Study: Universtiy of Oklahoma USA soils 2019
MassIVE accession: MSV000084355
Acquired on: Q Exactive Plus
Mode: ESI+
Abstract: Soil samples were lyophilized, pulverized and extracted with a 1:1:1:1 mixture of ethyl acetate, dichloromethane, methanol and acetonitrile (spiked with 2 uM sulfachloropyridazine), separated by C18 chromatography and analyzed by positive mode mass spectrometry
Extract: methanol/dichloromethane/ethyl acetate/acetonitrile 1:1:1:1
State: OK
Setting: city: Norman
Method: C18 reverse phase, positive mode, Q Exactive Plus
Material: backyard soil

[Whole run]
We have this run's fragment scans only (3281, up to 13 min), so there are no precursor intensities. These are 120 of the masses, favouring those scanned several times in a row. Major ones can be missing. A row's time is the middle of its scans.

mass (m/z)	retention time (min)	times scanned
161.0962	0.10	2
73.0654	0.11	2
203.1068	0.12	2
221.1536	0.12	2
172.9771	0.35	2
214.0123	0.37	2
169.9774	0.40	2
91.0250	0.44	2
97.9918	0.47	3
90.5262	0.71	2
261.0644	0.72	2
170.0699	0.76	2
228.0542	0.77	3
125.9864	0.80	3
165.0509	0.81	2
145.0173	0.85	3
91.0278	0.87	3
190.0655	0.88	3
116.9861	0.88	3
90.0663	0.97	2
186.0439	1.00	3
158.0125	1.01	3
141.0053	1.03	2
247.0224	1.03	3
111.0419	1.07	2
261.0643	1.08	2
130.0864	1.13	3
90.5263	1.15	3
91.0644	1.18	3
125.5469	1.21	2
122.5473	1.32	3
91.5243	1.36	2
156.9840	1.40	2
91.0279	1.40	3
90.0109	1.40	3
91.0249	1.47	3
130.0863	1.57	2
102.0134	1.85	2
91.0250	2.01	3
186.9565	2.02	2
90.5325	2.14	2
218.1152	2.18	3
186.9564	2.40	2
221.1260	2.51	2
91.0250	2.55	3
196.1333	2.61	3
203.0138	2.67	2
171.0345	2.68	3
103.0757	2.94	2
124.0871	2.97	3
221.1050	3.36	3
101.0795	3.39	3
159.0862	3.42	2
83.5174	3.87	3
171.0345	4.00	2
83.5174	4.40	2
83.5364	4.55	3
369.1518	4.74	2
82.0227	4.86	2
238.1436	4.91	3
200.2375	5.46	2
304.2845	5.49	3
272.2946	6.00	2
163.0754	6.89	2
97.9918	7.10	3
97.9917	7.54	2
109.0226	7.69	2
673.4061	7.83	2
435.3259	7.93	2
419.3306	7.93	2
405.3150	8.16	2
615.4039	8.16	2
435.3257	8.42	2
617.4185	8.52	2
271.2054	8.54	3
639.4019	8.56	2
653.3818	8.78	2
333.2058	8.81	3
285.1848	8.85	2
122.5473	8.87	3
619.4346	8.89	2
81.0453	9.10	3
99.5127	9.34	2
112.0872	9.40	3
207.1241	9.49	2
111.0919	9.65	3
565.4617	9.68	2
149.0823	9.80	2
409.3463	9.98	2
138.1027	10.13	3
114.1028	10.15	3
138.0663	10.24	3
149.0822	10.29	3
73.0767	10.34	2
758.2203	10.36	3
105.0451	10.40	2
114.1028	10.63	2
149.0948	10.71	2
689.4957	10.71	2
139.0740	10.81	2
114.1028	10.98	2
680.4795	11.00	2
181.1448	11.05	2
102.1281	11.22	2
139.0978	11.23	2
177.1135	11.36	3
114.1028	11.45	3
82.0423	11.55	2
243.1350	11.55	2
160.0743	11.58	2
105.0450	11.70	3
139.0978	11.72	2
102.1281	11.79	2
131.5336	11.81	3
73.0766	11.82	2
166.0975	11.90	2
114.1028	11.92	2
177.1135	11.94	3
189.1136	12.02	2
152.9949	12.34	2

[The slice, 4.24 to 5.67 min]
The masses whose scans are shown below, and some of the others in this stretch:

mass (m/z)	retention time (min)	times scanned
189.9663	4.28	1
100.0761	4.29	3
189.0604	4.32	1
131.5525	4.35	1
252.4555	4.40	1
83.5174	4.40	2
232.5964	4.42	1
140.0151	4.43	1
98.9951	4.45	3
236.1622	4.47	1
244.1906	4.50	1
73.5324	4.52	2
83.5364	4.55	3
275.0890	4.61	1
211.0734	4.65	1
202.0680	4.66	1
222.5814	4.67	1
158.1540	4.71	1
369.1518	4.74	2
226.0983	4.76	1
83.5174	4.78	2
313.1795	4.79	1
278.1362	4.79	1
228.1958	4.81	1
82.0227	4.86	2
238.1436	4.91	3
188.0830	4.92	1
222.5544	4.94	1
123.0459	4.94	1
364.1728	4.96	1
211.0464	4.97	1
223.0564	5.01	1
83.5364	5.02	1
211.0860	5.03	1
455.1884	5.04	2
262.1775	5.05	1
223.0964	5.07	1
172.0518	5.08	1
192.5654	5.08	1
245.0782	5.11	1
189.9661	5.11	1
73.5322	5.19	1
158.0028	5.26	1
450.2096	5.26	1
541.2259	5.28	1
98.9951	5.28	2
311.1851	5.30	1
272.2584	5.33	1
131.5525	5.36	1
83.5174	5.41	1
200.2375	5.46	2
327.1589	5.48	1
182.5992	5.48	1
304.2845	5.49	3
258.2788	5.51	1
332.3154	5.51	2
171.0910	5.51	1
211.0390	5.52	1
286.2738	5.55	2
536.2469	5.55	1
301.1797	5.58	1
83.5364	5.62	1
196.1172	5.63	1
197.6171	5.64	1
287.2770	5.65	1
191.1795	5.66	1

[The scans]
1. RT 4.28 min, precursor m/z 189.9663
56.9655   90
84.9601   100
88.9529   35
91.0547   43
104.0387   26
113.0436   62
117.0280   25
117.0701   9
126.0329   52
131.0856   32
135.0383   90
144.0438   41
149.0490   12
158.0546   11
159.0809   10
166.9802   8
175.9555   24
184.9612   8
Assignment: Likely inorganic or metal-containing ion. A better scan would help confirm this.

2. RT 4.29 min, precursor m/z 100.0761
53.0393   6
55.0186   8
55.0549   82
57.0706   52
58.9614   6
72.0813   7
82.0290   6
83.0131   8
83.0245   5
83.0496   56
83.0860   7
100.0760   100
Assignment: Composition C5H10NO+; not identified further.
Peak formulas, by exact mass:
  m/z 53.0393 C4H5+
  m/z 55.0186 C3H3O+
  m/z 55.0549 C4H7+
  m/z 57.0706 C4H9+
  m/z 72.0813 C4H10N+
  m/z 83.0496 C5H7O+
  m/z 100.0760 C5H10NO+ precursor

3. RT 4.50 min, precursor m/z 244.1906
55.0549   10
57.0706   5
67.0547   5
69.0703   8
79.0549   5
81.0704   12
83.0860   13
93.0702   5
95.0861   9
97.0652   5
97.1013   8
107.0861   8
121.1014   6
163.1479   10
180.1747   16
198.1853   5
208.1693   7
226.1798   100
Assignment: Likely formula C13H25NO3 ([M+H]+, ion C13H26NO3+). Likely class: Fatty Acyls.
Peak formulas, by exact mass:
  m/z 55.0549 C4H7+
  m/z 57.0706 C4H9+
  m/z 67.0547 C5H7+
  m/z 69.0703 C5H9+
  m/z 79.0549 C6H7+
  m/z 81.0704 C6H9+
  m/z 83.0860 C6H11+
  m/z 93.0702 C7H9+
  m/z 95.0861 C7H11+
  m/z 97.0652 C6H9O+
  m/z 97.1013 C7H13+
  m/z 107.0861 C8H11+
  m/z 121.1014 C9H13+
  m/z 163.1479 C12H19+
  m/z 180.1747 C12H22N+
  m/z 198.1853 C12H24NO+
  m/z 208.1693 C13H22NO+
  m/z 226.1798 C13H24NO2+
Candidates for C13H25NO3 [M+H]+, with the chance of each:
  0.21 13-amino-13-oxotridecanoic acid, NC(=O)CCCCCCCCCCCC(=O)O (in silico)
  0.79 not listed

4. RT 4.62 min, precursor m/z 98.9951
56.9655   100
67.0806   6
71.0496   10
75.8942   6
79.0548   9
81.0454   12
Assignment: Likely inorganic or metal-containing ion. A better scan would help confirm this.

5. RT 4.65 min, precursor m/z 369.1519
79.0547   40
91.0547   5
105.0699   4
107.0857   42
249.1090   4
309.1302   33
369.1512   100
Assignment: Likely formula C16H26O8 ([M+Na]+, ion C16H26NaO8+). Likely class: Carboxylic acids and derivatives.
Peak formulas, by exact mass:
  m/z 79.0547 C6H7+
  m/z 91.0547 C7H7+
  m/z 105.0699 C8H9+
  m/z 107.0857 C8H11+
  m/z 249.1090 C12H18NaO4+
  m/z 309.1302 C14H22NaO6+
  m/z 369.1512 C16H26NaO8+ precursor
Candidates for C16H26O8 [M+Na]+, with the chance of each:
  0.36 3,6,8-triacetyloxyoctyl acetate, CC(=O)OCCC(CCC(CCOC(C)=O)OC(C)=O)OC(C)=O
  0.07 [6-acetyloxy-2,5-bis(acetyloxymethyl)hexyl] acetate, CC(=O)OCC(CCC(COC(C)=O)COC(C)=O)COC(C)=O
  0.06 (3,5,6-triacetyloxy-2-methylheptyl) acetate, CC(=O)OCC(C)C(CC(OC(C)=O)C(C)OC(C)=O)OC(C)=O
  0.51 not listed

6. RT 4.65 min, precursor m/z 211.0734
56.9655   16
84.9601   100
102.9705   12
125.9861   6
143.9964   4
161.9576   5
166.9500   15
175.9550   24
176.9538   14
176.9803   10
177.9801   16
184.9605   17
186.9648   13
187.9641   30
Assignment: Likely inorganic or metal-containing ion.

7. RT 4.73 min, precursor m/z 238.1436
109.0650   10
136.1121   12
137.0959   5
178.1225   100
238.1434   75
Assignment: Likely formula C13H19NO3 ([M+H]+, ion C13H20NO3+).
Peak formulas, by exact mass:
  m/z 109.0650 C7H9O+
  m/z 136.1121 C9H14N+
  m/z 137.0959 C9H13O+
  m/z 178.1225 C11H16NO+
  m/z 238.1434 C13H20NO3+ precursor

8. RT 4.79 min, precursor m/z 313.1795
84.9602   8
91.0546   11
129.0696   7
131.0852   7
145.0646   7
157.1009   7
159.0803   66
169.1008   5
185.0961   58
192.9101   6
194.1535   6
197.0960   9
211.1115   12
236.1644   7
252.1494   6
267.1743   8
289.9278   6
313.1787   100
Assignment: Composition C20H25O3+; not identified further. Likely class: Prenol lipids.
Peak formulas, by exact mass:
  m/z 91.0546 C7H7+
  m/z 129.0696 C10H9+
  m/z 131.0852 C10H11+
  m/z 145.0646 C10H9O+
  m/z 157.1009 C12H13+
  m/z 159.0803 C11H11O+
  m/z 169.1008 C13H13+
  m/z 185.0961 C13H13O+
  m/z 197.0960 C14H13O+
  m/z 211.1115 C15H15O+
  m/z 267.1743 C19H23O+
  m/z 313.1787 C20H25O3+ precursor

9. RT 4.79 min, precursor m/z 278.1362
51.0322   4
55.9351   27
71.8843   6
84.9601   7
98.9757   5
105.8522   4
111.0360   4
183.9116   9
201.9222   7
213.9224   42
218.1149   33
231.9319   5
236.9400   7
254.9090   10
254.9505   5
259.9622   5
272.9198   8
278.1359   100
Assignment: Likely inorganic or metal-containing ion.

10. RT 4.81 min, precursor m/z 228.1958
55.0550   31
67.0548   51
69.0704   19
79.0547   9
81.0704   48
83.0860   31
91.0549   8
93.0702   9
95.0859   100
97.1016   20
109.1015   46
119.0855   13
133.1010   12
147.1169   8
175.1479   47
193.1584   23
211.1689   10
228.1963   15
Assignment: Composition C13H26NO2+; not identified further.
Peak formulas, by exact mass:
  m/z 55.0550 C4H7+
  m/z 67.0548 C5H7+
  m/z 69.0704 C5H9+
  m/z 79.0547 C6H7+
  m/z 81.0704 C6H9+
  m/z 83.0860 C6H11+
  m/z 91.0549 C7H7+
  m/z 93.0702 C7H9+
  m/z 95.0859 C7H11+
  m/z 97.1016 C7H13+
  m/z 109.1015 C8H13+
  m/z 119.0855 C9H11+
  m/z 133.1010 C10H13+
  m/z 147.1169 C11H15+
  m/z 175.1479 C13H19+
  m/z 193.1584 C13H21O+
  m/z 211.1689 C13H23O2+
  m/z 228.1963 C13H26NO2+ precursor

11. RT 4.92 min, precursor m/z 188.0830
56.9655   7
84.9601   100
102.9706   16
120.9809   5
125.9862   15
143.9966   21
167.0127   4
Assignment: Reads as calcium adduct ion (CaC6H16N2O2+).

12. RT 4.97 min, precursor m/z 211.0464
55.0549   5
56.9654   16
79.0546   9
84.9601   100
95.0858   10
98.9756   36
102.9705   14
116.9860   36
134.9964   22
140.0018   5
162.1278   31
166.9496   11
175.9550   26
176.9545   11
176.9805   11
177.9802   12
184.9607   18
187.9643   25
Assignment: Likely inorganic or metal-containing ion.

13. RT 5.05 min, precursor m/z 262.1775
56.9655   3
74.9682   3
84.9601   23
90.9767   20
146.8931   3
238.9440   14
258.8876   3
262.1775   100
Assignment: Likely inorganic or metal-containing ion.

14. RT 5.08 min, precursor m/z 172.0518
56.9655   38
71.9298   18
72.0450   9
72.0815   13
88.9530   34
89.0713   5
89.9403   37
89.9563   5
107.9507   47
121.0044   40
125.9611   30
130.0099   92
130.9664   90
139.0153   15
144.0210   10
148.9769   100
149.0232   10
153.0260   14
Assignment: Fragments with one fitting formula: 72.0815 C4H10N+, 72.0450 C3H6NO+.

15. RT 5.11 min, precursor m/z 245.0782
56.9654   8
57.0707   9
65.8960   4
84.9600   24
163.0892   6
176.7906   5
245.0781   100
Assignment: Composition C12H14NaO4+; not identified further. Another ion of the same compound would help confirm this.

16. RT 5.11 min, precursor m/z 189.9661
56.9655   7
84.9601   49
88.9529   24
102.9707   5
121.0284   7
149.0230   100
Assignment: Likely inorganic or metal-containing ion. A better scan would help confirm this.

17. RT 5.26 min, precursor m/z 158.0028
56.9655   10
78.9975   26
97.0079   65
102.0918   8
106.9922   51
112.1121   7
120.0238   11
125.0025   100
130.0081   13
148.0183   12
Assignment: Neutral losses: CO to 130.0081.

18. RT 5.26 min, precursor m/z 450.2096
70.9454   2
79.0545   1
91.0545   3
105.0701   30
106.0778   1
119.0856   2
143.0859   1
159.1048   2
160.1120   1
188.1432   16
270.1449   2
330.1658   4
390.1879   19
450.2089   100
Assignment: Neutral losses: C2H4O2 to 390.1879. Tentative formulas, best first: C27H32NO3S+ 0.56. The first would be C27H31NO3S as [M+H]+. If C27H32NO3S+: fragments: 390.1879 C25H28NOS+, 188.1432 C13H18N+, 160.1120 C11H14N+, 143.0859 C11H11+, 119.0856 C9H11+, 105.0701 C8H9+, 91.0545 C7H7+, 79.0545 C6H7+.

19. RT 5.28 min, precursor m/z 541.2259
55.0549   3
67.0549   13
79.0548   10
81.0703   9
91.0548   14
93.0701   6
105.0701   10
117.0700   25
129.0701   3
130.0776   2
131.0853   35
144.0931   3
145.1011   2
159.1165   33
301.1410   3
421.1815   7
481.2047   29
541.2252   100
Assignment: Likely formula C24H38O12 ([M+Na]+, ion C24H38NaO12+).
Peak formulas, by exact mass:
  m/z 55.0549 C4H7+
  m/z 67.0549 C5H7+
  m/z 79.0548 C6H7+
  m/z 81.0703 C6H9+
  m/z 91.0548 C7H7+
  m/z 93.0701 C7H9+
  m/z 105.0701 C8H9+
  m/z 117.0700 C9H9+
  m/z 129.0701 C10H9+
  m/z 131.0853 C10H11+
  m/z 145.1011 C11H13+
  m/z 159.1165 C12H15+
  m/z 301.1410 C16H22NaO4+
  m/z 481.2047 C22H34NaO10+
  m/z 541.2252 C24H38NaO12+ precursor
Candidates for C24H38O12 [M+Na]+, with the chance of each:
  0.13 (3,5,7,9,11-pentaacetyloxy-10-methylundecyl) acetate, CC(=O)OCCC(CC(CC(CC(OC(C)=O)C(C)COC(C)=O)OC(C)=O)OC(C)=O)OC(C)=O
  0.09 CC(=O)OCCC(CC(CC(CC(CC(C)OC(C)=O)OC(C)=O)OC(C)=O)OC(C)=O)OC(C)=O (in silico)
  0.78 not listed

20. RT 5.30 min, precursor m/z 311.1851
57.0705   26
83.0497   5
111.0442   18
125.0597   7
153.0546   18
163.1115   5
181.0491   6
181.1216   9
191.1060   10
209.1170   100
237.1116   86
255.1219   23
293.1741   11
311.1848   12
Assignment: Composition C17H27O5+; not identified further.
Peak formulas, by exact mass:
  m/z 57.0705 C4H9+
  m/z 83.0497 C5H7O+
  m/z 111.0442 C6H7O2+
  m/z 125.0597 C7H9O2+
  m/z 153.0546 C8H9O3+
  m/z 163.1115 C11H15O+
  m/z 181.0491 C9H9O4+
  m/z 181.1216 C11H17O2+
  m/z 191.1060 C12H15O2+
  m/z 209.1170 C12H17O3+
  m/z 237.1116 C13H17O4+
  m/z 293.1741 C17H25O4+
  m/z 311.1848 C17H27O5+ precursor

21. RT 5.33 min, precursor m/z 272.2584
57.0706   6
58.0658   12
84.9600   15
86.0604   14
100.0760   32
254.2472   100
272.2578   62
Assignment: Likely formula C16H33NO2 ([M+H]+, ion C16H34NO2+).
Peak formulas, by exact mass:
  m/z 57.0706 C4H9+
  m/z 58.0658 C3H8N+
  m/z 86.0604 C4H8NO+
  m/z 100.0760 C5H10NO+
  m/z 254.2472 C16H32NO+
  m/z 272.2578 C16H34NO2+ precursor
Candidates for C16H33NO2 [M+H]+, with the chance of each:
  0.11 CCCCCCCCCCCCN1CCOC(O)C1 (in silico)
  0.89 not listed

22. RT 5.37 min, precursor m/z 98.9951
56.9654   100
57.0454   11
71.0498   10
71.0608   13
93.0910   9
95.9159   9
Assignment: Likely inorganic or metal-containing ion. A better scan would help confirm this.

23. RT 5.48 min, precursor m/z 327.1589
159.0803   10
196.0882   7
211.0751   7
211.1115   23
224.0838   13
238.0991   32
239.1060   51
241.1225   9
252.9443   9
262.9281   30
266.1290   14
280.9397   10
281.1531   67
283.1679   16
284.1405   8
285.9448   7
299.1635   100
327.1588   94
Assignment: Composition C20H23O4+; not identified further.
Peak formulas, by exact mass:
  m/z 159.0803 C11H11O+
  m/z 211.0751 C14H11O2+
  m/z 211.1115 C15H15O+
  m/z 224.0838 C15H12O2+•
  m/z 238.0991 C16H14O2+•
  m/z 239.1060 C16H15O2+
  m/z 241.1225 C16H17O2+
  m/z 281.1531 C19H21O2+
  m/z 299.1635 C19H23O3+
  m/z 327.1588 C20H23O4+ precursor

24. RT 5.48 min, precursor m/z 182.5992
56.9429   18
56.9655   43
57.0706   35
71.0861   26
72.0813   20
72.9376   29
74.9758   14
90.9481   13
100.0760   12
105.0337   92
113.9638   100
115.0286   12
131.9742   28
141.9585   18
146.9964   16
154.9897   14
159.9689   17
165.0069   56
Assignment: Unknown.

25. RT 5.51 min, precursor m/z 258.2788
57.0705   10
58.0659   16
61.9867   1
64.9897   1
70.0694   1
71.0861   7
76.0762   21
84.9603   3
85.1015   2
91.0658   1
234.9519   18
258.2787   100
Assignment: Likely formula C16H35NO ([M+H]+, ion C16H36NO+).
Peak formulas, by exact mass:
  m/z 57.0705 C4H9+
  m/z 58.0659 C3H8N+
  m/z 71.0861 C5H11+
  m/z 76.0762 C3H10NO+
  m/z 85.1015 C6H13+
  m/z 258.2787 C16H36NO+ precursor
Candidates for C16H35NO [M+H]+, with the chance of each:
  0.18 2-[methyl(tridecyl)amino]ethanol, CCCCCCCCCCCCCN(C)CCO
  0.82 not listed

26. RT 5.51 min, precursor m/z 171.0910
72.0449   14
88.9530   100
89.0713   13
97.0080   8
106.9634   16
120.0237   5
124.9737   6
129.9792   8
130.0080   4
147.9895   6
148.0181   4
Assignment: No confident match or formula.

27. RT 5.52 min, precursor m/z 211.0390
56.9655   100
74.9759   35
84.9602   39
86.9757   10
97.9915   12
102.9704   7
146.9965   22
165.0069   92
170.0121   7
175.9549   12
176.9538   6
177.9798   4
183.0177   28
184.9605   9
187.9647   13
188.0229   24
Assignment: Reads as calcium adduct ion (CaC8H10N3Na+).

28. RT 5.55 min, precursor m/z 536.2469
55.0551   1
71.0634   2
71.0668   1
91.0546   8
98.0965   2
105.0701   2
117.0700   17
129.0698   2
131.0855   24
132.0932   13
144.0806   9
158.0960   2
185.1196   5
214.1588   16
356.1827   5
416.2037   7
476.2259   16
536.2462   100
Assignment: Neutral losses: C2H4O2 to 476.2259, C6H12O6 to 356.1827. Fragments with one fitting formula: 158.0960 C11H12N+, 144.0806 C10H10N+, 131.0855 C10H11+, 129.0698 C10H9+, 117.0700 C9H9+, 105.0701 C8H9+, 98.0965 C6H12N+, 91.0546 C7H7+, 55.0551 C4H7+. Tentative formulas, best first: C25H39NNaO10+ 0.23.

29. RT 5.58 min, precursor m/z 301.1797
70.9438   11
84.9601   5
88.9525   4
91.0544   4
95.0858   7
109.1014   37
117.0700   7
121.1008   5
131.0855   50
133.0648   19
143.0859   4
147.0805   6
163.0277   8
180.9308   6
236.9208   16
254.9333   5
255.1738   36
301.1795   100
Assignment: Likely formula C19H24O3 ([M+H]+, ion C19H25O3+).
Peak formulas, by exact mass:
  m/z 91.0544 C7H7+
  m/z 95.0858 C7H11+
  m/z 109.1014 C8H13+
  m/z 117.0700 C9H9+
  m/z 121.1008 C9H13+
  m/z 131.0855 C10H11+
  m/z 133.0648 C9H9O+
  m/z 143.0859 C11H11+
  m/z 147.0805 C10H11O+
  m/z 255.1738 C18H23O+
  m/z 301.1795 C19H25O3+ precursor
Candidates for C19H24O3 [M+H]+, with the chance of each:
  0.49 Angustanoic acid G, CC(=O)c1ccc2c(c1)CCC1C(C)(C(=O)O)CCCC21C
  0.51 not listed

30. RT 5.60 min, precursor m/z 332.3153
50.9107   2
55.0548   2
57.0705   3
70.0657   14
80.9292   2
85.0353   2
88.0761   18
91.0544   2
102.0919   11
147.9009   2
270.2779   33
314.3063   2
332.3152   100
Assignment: Likely formula C19H41NO3 ([M+H]+, ion C19H42NO3+).
Peak formulas, by exact mass:
  m/z 55.0548 C4H7+
  m/z 57.0705 C4H9+
  m/z 70.0657 C4H8N+
  m/z 88.0761 C4H10NO+
  m/z 91.0544 C7H7+
  m/z 102.0919 C5H12NO+
  m/z 314.3063 C19H40NO2+
  m/z 332.3152 C19H42NO3+ precursor
Candidates for C19H41NO3 [M+H]+, with the chance of each:
  0.20 CCCCCCCCCCCCCN(CCO)CCOCCO (in silico)
  0.80 not listed

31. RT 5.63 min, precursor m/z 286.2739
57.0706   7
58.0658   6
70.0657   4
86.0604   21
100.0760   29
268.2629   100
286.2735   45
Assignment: Likely formula C17H35NO2 ([M+H]+, ion C17H36NO2+).
Peak formulas, by exact mass:
  m/z 57.0706 C4H9+
  m/z 58.0658 C3H8N+
  m/z 70.0657 C4H8N+
  m/z 86.0604 C4H8NO+
  m/z 100.0760 C5H10NO+
  m/z 268.2629 C17H34NO+
  m/z 286.2735 C17H36NO2+ precursor

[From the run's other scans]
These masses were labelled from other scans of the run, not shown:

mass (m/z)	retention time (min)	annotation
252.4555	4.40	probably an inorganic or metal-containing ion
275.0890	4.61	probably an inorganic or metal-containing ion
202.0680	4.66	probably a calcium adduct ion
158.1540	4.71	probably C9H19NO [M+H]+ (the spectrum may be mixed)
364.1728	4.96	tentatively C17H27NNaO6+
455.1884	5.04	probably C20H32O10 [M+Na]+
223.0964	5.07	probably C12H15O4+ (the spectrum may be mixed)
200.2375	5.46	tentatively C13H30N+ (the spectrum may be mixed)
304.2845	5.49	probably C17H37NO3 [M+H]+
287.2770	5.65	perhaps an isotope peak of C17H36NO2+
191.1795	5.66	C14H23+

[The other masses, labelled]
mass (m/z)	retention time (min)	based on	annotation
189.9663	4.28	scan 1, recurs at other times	probably an inorganic or metal-containing ion (perhaps background, or a peak's tail)
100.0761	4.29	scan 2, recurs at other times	C5H10NO+ (perhaps background, or a peak's tail)
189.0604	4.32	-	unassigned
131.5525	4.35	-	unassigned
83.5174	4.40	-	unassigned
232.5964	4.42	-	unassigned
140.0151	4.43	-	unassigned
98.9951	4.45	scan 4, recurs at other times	probably an inorganic or metal-containing ion (perhaps background, or a peak's tail)
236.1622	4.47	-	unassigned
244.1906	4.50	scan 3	probably C13H25NO3 [M+H]+
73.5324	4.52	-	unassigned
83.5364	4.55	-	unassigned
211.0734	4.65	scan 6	probably an inorganic or metal-containing ion
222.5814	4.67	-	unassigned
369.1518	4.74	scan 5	probably C16H26O8 [M+Na]+
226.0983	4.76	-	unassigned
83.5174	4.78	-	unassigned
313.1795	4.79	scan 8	C20H25O3+
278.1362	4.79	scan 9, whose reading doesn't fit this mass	unassigned
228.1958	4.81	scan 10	C13H26NO2+
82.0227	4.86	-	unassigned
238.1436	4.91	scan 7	probably C13H19NO3 [M+H]+
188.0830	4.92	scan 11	probably a calcium adduct ion
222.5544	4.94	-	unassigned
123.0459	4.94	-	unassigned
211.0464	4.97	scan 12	probably an inorganic or metal-containing ion
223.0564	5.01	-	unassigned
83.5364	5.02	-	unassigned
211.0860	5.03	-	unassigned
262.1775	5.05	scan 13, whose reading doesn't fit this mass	unassigned
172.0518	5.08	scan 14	unassigned
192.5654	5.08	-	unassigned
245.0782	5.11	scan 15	probably C12H14NaO4+
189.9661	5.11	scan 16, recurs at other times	probably an inorganic or metal-containing ion (perhaps background, or a peak's tail)
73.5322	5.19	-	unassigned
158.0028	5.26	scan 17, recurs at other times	unassigned (perhaps background, or a peak's tail)
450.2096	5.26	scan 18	unassigned
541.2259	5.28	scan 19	probably C24H38O12 [M+Na]+
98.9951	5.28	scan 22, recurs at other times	probably an inorganic or metal-containing ion (perhaps background, or a peak's tail)
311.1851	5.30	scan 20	C17H27O5+
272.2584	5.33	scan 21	probably C16H33NO2 [M+H]+
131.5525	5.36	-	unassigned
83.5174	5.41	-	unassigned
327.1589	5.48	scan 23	C20H23O4+
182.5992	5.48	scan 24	unassigned
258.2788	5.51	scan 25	probably C16H35NO [M+H]+
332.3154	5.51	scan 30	probably C19H41NO3 [M+H]+
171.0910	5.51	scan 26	unassigned
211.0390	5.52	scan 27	probably a calcium adduct ion
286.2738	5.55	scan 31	probably C17H35NO2 [M+H]+
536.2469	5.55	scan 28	unassigned
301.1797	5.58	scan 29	probably C19H24O3 [M+H]+
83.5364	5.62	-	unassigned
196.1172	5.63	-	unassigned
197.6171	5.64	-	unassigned